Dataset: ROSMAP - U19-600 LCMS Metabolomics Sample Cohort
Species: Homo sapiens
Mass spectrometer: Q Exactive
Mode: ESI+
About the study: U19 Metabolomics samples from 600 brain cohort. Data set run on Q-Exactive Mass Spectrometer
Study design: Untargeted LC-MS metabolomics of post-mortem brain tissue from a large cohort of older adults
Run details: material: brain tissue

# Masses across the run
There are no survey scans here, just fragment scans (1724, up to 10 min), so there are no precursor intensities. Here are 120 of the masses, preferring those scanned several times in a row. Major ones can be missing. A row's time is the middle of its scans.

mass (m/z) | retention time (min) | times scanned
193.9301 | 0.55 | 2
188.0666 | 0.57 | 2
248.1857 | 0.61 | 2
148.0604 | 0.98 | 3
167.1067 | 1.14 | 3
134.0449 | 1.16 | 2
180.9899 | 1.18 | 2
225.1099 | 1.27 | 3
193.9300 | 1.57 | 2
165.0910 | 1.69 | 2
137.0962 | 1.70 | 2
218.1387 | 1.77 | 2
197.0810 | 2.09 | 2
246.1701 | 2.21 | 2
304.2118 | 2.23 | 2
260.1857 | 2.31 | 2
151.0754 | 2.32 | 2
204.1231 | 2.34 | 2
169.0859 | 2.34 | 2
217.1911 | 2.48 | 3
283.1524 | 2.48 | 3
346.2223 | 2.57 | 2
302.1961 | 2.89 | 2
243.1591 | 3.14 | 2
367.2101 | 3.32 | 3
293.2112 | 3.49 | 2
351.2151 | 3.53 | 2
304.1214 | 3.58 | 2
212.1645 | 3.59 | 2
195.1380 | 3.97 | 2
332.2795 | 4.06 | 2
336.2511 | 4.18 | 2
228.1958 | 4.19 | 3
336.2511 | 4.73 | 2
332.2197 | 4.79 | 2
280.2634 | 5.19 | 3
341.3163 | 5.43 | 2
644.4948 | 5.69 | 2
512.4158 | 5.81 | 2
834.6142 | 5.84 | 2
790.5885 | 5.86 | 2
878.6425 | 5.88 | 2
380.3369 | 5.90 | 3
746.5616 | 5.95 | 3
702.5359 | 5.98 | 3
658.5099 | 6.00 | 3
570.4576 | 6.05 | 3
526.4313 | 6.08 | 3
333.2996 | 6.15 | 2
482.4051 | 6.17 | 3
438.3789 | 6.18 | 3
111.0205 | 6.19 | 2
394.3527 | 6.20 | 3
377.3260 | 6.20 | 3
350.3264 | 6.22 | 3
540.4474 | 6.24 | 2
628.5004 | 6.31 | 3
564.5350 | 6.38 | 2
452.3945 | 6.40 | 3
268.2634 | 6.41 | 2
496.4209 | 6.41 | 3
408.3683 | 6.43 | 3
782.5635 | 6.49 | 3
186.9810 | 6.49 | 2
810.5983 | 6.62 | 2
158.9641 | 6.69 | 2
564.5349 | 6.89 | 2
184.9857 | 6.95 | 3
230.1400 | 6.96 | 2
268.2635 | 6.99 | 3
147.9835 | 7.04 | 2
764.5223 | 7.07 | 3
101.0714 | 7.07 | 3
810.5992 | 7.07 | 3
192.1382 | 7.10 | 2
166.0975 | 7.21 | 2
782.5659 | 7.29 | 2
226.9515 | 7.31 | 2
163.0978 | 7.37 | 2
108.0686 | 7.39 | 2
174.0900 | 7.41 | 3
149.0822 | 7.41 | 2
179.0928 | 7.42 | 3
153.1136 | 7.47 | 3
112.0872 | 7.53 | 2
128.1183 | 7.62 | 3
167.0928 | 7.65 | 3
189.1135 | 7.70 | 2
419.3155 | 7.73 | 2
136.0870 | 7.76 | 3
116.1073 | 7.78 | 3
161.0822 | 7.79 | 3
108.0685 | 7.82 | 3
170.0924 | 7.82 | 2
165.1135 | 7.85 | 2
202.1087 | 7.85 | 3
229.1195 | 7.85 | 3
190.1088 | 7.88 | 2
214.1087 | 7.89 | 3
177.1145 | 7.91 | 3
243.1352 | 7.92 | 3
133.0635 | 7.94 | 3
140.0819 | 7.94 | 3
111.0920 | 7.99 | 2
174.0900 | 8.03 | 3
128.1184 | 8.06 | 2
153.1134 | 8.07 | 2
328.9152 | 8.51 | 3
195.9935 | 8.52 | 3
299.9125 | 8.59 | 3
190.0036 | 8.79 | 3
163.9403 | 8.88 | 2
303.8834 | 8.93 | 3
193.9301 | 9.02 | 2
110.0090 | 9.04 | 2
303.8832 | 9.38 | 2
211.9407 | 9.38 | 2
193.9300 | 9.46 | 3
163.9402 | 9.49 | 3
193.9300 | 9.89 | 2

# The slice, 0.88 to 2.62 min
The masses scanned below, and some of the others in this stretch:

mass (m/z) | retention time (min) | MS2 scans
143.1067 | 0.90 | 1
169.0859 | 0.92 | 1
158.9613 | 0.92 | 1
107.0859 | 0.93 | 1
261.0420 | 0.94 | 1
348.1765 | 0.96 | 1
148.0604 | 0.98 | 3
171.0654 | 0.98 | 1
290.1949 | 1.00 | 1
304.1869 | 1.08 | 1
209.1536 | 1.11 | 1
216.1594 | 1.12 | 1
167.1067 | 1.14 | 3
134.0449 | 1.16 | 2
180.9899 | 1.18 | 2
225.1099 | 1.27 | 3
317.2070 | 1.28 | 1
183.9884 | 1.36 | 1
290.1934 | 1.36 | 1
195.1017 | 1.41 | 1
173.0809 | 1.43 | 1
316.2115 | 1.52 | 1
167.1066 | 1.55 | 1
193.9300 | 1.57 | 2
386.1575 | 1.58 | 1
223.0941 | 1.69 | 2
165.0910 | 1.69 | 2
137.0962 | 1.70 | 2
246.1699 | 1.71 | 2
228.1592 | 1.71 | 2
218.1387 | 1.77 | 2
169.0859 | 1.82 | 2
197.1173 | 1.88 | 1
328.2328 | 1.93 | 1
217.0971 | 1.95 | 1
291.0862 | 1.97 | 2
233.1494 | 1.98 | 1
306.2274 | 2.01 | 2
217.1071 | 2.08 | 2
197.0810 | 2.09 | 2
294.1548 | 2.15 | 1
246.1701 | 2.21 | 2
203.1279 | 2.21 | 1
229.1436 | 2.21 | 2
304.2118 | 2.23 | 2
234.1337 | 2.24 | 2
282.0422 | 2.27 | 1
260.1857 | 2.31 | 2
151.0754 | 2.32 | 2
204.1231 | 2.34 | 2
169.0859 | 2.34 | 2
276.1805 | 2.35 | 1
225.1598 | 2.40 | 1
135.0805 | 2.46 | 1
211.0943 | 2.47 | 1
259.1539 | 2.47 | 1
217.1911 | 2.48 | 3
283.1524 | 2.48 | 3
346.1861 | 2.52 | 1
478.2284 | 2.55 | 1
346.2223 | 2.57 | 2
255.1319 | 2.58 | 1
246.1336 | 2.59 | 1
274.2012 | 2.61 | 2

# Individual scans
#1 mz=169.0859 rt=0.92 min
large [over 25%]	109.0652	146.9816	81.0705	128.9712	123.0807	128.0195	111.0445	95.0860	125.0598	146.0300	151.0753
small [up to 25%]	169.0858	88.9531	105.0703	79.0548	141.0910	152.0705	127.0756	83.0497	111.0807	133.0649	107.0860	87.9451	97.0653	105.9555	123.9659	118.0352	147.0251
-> Likely formula C9H12O3 ([M+H]+, ion C9H13O3+). Estimated probability 0.84.
Ranked candidates for C9H12O3 [M+H]+: 0.19 3,5-dimethyl-5-(2-oxopropyl)furan-2-one, CC(=O)CC1(C)C=C(C)C(=O)O1 | 0.08 3-methyl-2-(3-oxobutyl)-2H-furan-5-one, CC(=O)CCC1OC(=O)C=C1C | 0.07 CC(=O)CCC1=C(C)COC1=O (in silico) | 0.03 CC(=O)CC1OC(=O)C(C)=C1C (in silico) | 0.63 none of these
Assigned peaks: 169.0858 C9H13O3+ (precursor) | 151.0753 C9H11O2+ | 141.0910 C8H13O2+ | 133.0649 C9H9O+ | 127.0756 C7H11O2+ | 125.0598 C7H9O2+ | 123.0807 C8H11O+ | 111.0807 C7H11O+ | 111.0445 C6H7O2+ | 109.0652 C7H9O+ | 107.0860 C8H11+ | 105.0703 C8H9+ | 97.0653 C6H9O+ | 95.0860 C7H11+ | 83.0497 C5H7O+ | 81.0705 C6H9+ | 79.0548 C6H7+

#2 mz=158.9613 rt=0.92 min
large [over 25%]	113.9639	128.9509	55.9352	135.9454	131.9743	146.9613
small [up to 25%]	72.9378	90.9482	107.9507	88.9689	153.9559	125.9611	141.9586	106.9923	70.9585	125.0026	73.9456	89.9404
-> Likely salt cluster ion. Estimated probability 0.80.

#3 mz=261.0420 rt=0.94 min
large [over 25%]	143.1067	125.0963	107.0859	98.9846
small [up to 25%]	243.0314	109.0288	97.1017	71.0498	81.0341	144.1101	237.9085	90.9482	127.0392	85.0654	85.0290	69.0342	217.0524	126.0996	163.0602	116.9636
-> Neutral losses: H2O to 243.0314. Small ions: 127.0392 C6H7O3+, 125.0963 C8H13O+, 109.0288 C6H5O2+, 107.0859 C8H11+, 85.0654 C5H9O+, 85.0290 C4H5O2+, 81.0341 C5H5O+, 71.0498 C4H7O+. Formula: undetermined. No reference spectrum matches.

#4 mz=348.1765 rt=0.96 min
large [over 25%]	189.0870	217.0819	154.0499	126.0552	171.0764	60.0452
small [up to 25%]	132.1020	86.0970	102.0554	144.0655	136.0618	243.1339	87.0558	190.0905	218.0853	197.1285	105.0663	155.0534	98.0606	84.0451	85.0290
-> Likely formula C14H25N3O7 ([M+H]+, ion C14H26N3O7+). Estimated probability 1.00. Likely class: Carboxylic acids and derivatives.
Ranked candidates for C14H25N3O7 [M+H]+: 0.24 Ser-Glu-Leu, CC(C)CC(NC(=O)C(CCC(=O)O)NC(=O)C(N)CO)C(=O)O | 0.07 Ser-Glu-Ile, CCC(C)C(NC(=O)C(CCC(=O)O)NC(=O)C(N)CO)C(=O)O | 0.69 none of these
Assigned peaks: 243.1339 C11H19N2O4+ | 217.0819 C8H13N2O5+ | 197.1285 C10H17N2O2+ | 189.0870 C7H13N2O4+ | 171.0764 C7H11N2O3+ | 154.0499 C7H8NO3+ | 144.0655 C6H10NO3+ | 132.1020 C6H14NO2+ | 126.0552 C6H8NO2+ | 105.0663 C3H9N2O2+ | 102.0554 C4H8NO2+ | 98.0606 C5H8NO+ | 87.0558 C3H7N2O+ | 86.0970 C5H12N+ | 85.0290 C4H5O2+ | 84.0451 C4H6NO+ | 60.0452 C2H6NO+

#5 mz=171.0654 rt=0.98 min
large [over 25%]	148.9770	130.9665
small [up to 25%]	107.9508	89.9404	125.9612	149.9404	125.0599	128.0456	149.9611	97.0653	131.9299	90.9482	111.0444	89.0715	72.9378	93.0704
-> Likely formula C8H10O4 ([M+H]+, ion C8H11O4+). Much of the strong signal is not assigned to this ion.

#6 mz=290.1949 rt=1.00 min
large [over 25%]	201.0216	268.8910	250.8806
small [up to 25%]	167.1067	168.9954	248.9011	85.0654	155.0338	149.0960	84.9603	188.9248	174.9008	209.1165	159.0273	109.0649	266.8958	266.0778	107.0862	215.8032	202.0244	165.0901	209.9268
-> Small ions: 107.0862 C8H11+, 85.0654 C5H9O+. Formula: undetermined. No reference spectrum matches.

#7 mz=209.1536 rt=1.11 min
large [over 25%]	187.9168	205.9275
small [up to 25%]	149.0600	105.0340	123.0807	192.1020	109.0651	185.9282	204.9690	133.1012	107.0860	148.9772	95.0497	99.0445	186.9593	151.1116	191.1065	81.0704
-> Likely formula C13H20O2 ([M+H]+, ion C13H21O2+). Much of the strong signal is not assigned to this ion.

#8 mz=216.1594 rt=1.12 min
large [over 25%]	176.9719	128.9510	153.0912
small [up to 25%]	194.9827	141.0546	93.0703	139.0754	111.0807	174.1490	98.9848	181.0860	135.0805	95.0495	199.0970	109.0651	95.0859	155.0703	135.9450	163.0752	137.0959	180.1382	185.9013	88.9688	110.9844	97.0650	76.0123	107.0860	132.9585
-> Best ion formula, uncertain: C11H22NO3+. Much of the strong signal is not assigned to this ion.

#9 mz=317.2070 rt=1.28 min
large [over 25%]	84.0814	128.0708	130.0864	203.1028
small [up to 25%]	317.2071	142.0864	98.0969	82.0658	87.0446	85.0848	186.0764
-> Likely formula C15H28N2O5 ([M+H]+, ion C15H29N2O5+). Estimated probability 0.87.
Assigned peaks: 317.2071 C15H29N2O5+ (precursor) | 203.1028 C8H15N2O4+ | 186.0764 C8H12NO4+ | 142.0864 C7H12NO2+ | 130.0864 C6H12NO2+ | 128.0708 C6H10NO2+ | 98.0969 C6H12N+ | 87.0446 C4H7O2+ | 84.0814 C5H10N+ | 82.0658 C5H8N+

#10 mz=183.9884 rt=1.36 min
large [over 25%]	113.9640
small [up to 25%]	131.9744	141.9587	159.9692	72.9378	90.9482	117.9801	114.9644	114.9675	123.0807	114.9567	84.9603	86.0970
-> Likely inorganic or metal-containing ion. Estimated probability 0.80.

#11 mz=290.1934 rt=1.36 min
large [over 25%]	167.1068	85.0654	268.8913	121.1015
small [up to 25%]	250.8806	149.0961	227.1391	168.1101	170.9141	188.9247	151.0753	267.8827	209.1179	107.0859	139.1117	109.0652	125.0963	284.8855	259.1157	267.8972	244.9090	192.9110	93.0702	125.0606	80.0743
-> Small ions: 121.1015 C9H13+, 107.0859 C8H11+, 93.0702 C7H9+, 85.0654 C5H9O+. Formula: undetermined. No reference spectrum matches.

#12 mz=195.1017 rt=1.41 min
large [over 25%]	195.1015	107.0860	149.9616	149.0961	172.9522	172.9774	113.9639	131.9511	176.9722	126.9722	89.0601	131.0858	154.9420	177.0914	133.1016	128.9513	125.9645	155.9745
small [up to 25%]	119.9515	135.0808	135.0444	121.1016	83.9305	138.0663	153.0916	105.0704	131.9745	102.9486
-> Likely formula C11H14O3 ([M+H]+, ion C11H15O3+).

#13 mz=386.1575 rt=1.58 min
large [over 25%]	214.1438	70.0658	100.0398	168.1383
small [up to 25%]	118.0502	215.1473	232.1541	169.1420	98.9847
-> Likely formula C14H28NO9P ([M+H]+, ion C14H29NO9P+). Estimated probability 0.77.
Ranked candidates for C14H28NO9P [M+H]+: 0.15 CCCCCCCC(=O)NC(COP(=O)(O)OCC(O)CO)C(=O)O (in silico) | 0.85 none of these
Assigned peaks: 232.1541 C11H22NO4+ | 214.1438 C11H20NO3+ | 168.1383 C10H18NO+ | 118.0502 C4H8NO3+ | 100.0398 C4H6NO2+ | 98.9847 H4O4P+ | 70.0658 C4H8N+

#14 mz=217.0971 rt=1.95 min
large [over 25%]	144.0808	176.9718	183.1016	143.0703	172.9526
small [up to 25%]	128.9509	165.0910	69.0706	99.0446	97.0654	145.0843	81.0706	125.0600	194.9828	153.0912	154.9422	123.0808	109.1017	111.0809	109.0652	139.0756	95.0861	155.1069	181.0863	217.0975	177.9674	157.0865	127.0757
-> Best ion formula, uncertain: C12H13N2O2+. Much of the strong signal is not assigned to this ion.

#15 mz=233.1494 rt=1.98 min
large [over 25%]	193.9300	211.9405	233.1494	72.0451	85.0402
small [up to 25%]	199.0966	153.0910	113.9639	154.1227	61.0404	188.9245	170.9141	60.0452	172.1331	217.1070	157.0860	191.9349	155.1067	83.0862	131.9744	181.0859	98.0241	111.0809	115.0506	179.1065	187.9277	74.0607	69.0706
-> Best ion formula, uncertain: C10H21N2O4+. Another ion of the same compound would help confirm this. Much of the strong signal is not assigned to this ion.

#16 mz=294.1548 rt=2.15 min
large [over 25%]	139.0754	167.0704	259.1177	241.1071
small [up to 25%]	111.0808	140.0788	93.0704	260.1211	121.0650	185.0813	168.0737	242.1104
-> A weak lead: MG 9:2;O3, C12H20O7, [M+NH4]+. Estimated probability 0.51.
Assigned peaks: 259.1177 C12H19O6+ | 241.1071 C12H17O5+ | 185.0813 C9H13O4+ | 167.0704 C9H11O3+ | 139.0754 C8H11O2+ | 121.0650 C8H9O+ | 111.0808 C7H11O+ | 93.0704 C7H9+

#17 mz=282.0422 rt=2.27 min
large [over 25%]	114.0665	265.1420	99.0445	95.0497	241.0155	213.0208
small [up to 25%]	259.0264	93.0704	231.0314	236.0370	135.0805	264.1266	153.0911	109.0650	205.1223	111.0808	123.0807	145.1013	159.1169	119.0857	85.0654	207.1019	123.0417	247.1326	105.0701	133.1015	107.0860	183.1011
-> Neutral losses: CH2O2 to 236.0370. Small ions: 135.0805 C9H11O+, 123.0807 C8H11O+, 119.0857 C9H11+, 109.0650 C7H9O+, 107.0860 C8H11+, 105.0701 C8H9+, 99.0445 C5H7O2+, 95.0497 C6H7O+, 93.0704 C7H9+, 85.0654 C5H9O+. Formula: undetermined. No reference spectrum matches.

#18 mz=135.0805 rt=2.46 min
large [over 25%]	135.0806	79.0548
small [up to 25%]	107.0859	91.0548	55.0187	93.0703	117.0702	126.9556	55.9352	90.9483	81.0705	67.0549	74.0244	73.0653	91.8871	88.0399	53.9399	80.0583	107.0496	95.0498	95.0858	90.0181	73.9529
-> The ion is C9H11O+. Estimated probability 1.00.
Assigned peaks: 135.0806 C9H11O+ (precursor) | 117.0702 C9H9+ | 107.0859 C8H11+ | 107.0496 C7H7O+ | 95.0498 C6H7O+ | 93.0703 C7H9+ | 91.0548 C7H7+ | 81.0705 C6H9+ | 79.0548 C6H7+ | 67.0549 C5H7+ | 55.0187 C3H3O+

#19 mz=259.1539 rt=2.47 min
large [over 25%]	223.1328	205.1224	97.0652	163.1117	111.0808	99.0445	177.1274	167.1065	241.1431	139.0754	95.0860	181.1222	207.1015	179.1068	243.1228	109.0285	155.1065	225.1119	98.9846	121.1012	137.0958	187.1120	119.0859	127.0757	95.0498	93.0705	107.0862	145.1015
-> The ion is C13H23O5+. Estimated probability 0.99.
Assigned peaks: 243.1228 C12H19O5+ | 225.1119 C12H17O4+ | 223.1328 C13H19O3+ | 207.1015 C12H15O3+ | 205.1224 C13H17O2+ | 187.1120 C13H15O+ | 181.1222 C11H17O2+ | 179.1068 C11H15O2+ | 177.1274 C12H17O+ | 167.1065 C10H15O2+ | 163.1117 C11H15O+ | 155.1065 C9H15O2+ | 145.1015 C11H13+ | 139.0754 C8H11O2+ | 137.0958 C9H13O+ | 127.0757 C7H11O2+ | 121.1012 C9H13+ | 119.0859 C9H11+ | 111.0808 C7H11O+ | 109.0285 C6H5O2+ | 107.0862 C8H11+ | 99.0445 C5H7O2+ | 97.0652 C6H9O+ | 95.0860 C7H11+ | 95.0498 C6H7O+ | 93.0705 C7H9+

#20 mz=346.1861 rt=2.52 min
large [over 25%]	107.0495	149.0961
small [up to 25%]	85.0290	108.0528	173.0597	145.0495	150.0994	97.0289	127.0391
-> Tentatively Rhododendrin, CC(CCc1ccc(O)cc1)OC1OC(CO)C(O)C(O)C1O or a related isomer (C16H24O7, [M+NH4]+). Estimated probability 0.70.
Assigned peaks: 173.0597 C11H9O2+ | 149.0961 C10H13O+ | 145.0495 C6H9O4+ | 127.0391 C6H7O3+ | 107.0495 C7H7O+ | 97.0289 C5H5O2+ | 85.0290 C4H5O2+

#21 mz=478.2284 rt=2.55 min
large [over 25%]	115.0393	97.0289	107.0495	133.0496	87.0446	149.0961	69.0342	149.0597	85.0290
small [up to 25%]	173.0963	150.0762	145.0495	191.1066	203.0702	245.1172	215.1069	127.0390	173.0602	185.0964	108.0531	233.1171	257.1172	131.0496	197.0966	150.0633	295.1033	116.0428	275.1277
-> C21H32O11, [M+NH4]+, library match (level 2). SMILES CC(CCc1ccc(O)cc1)OC1OC(COC2OCC(O)(CO)C2O)C(O)C(O)C1O Stereochemistry is not determined.
Assigned peaks: 245.1172 C15H17O3+ | 233.1171 C14H17O3+ | 215.1069 C14H15O2+ | 203.0702 C12H11O3+ | 197.0966 C14H13O+ | 191.1066 C12H15O2+ | 185.0964 C13H13O+ | 173.0963 C12H13O+ | 173.0602 C11H9O2+ | 150.0762 C5H12NO4+ | 149.0961 C10H13O+ | 149.0597 C9H9O2+ | 145.0495 C6H9O4+ | 133.0496 C5H9O4+ | 131.0496 C9H7O+ | 127.0390 C6H7O3+ | 115.0393 C5H7O3+ | 107.0495 C7H7O+ | 97.0289 C5H5O2+ | 87.0446 C4H7O2+ | 85.0290 C4H5O2+ | 69.0342 C4H5O+

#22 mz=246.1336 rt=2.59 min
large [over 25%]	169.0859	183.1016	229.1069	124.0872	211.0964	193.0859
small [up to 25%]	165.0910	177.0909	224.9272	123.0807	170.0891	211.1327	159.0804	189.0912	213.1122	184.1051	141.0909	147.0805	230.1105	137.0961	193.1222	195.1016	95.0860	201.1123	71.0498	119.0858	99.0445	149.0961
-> Likely formula C11H16O5 ([M+NH4]+, ion C11H20NO5+). Estimated probability 0.93.
Assigned peaks: 229.1069 C11H17O5+ | 211.0964 C11H15O4+ | 201.1123 C10H17O4+ | 193.0859 C11H13O3+ | 183.1016 C10H15O3+ | 169.0859 C9H13O3+ | 165.0910 C10H13O2+ | 149.0961 C10H13O+ | 147.0805 C10H11O+ | 141.0909 C8H13O2+ | 137.0961 C9H13O+ | 123.0807 C8H11O+ | 119.0858 C9H11+ | 99.0445 C5H7O2+ | 95.0860 C7H11+ | 71.0498 C4H7O+

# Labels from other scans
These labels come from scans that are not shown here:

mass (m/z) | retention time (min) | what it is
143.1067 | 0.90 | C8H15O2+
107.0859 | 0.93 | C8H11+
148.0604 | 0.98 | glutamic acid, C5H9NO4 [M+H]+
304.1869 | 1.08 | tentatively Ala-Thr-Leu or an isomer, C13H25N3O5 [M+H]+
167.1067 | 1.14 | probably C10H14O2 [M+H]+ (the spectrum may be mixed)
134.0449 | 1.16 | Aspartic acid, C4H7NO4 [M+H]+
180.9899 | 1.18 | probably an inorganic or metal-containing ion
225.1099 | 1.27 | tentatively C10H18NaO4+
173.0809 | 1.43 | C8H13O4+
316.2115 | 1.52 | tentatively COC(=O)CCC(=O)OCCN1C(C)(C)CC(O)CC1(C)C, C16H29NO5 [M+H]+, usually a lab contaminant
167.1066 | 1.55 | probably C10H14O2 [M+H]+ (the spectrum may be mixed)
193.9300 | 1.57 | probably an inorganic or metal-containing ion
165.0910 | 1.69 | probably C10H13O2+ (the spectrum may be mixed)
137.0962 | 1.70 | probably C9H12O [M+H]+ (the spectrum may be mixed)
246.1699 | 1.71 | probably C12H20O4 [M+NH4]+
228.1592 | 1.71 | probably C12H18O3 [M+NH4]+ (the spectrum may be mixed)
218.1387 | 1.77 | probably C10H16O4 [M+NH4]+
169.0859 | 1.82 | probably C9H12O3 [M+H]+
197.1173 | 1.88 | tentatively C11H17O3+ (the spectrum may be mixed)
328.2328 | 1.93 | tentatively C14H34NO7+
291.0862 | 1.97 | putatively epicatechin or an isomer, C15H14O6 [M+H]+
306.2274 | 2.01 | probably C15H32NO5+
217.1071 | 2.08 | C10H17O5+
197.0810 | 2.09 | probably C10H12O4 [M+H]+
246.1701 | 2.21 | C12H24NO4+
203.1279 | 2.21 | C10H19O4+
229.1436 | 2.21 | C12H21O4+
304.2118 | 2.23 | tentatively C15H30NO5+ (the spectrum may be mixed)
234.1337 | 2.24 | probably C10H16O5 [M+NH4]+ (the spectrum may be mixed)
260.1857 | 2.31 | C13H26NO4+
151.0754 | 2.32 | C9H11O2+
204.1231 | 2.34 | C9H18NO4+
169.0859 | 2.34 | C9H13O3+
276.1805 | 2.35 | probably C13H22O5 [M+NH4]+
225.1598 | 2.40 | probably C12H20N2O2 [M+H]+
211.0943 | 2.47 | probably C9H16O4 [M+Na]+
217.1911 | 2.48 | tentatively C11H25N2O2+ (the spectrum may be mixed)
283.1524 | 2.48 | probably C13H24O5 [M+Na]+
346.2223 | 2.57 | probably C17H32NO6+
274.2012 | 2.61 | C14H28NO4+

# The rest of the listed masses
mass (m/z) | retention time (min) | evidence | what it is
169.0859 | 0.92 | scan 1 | probably C9H12O3 [M+H]+
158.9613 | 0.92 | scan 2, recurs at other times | probably a salt cluster ion (perhaps background, or a peak's tail)
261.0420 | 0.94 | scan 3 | unknown
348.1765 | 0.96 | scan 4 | probably C14H25N3O7 [M+H]+
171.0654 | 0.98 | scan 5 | probably C8H10O4 [M+H]+ (the spectrum may be mixed)
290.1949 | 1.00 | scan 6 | unknown
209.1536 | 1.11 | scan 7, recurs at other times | probably C13H20O2 [M+H]+ (the spectrum may be mixed) (perhaps background, or a peak's tail)
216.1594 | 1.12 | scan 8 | tentatively C11H22NO3+ (the spectrum may be mixed)
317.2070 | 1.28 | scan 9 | probably C15H28N2O5 [M+H]+
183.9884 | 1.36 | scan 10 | probably an inorganic or metal-containing ion
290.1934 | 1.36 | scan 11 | unknown
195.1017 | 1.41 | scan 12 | probably C11H14O3 [M+H]+
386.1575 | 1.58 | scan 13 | probably C14H28NO9P [M+H]+
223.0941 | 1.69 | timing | probably [M+Na]+ of the molecule that gives 218.1387 (C10H16O4)
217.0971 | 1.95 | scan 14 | tentatively C12H13N2O2+ (the spectrum may be mixed)
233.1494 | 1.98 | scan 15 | tentatively C10H21N2O4+ (the spectrum may be mixed)
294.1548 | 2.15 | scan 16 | tentatively MG 9:2;O3, C12H20O7 [M+NH4]+
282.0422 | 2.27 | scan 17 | unknown
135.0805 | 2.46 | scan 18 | C9H11O+
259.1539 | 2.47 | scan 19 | C13H23O5+
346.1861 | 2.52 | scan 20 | tentatively Rhododendrin or an isomer, C16H24O7 [M+NH4]+
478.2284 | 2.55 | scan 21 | putatively CC(CCc1ccc(O)cc1)OC1OC(COC2OCC(O)(CO)C2O)C(O)C(O)C1O or an isomer, C21H32O11 [M+NH4]+
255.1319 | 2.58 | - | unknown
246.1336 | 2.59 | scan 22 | probably C11H16O5 [M+NH4]+

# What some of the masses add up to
- At 1.77 min, 2 masses probably come from one molecule, C10H16O4: 218.1387 [M+NH4]+ and 223.0941 [M+Na]+.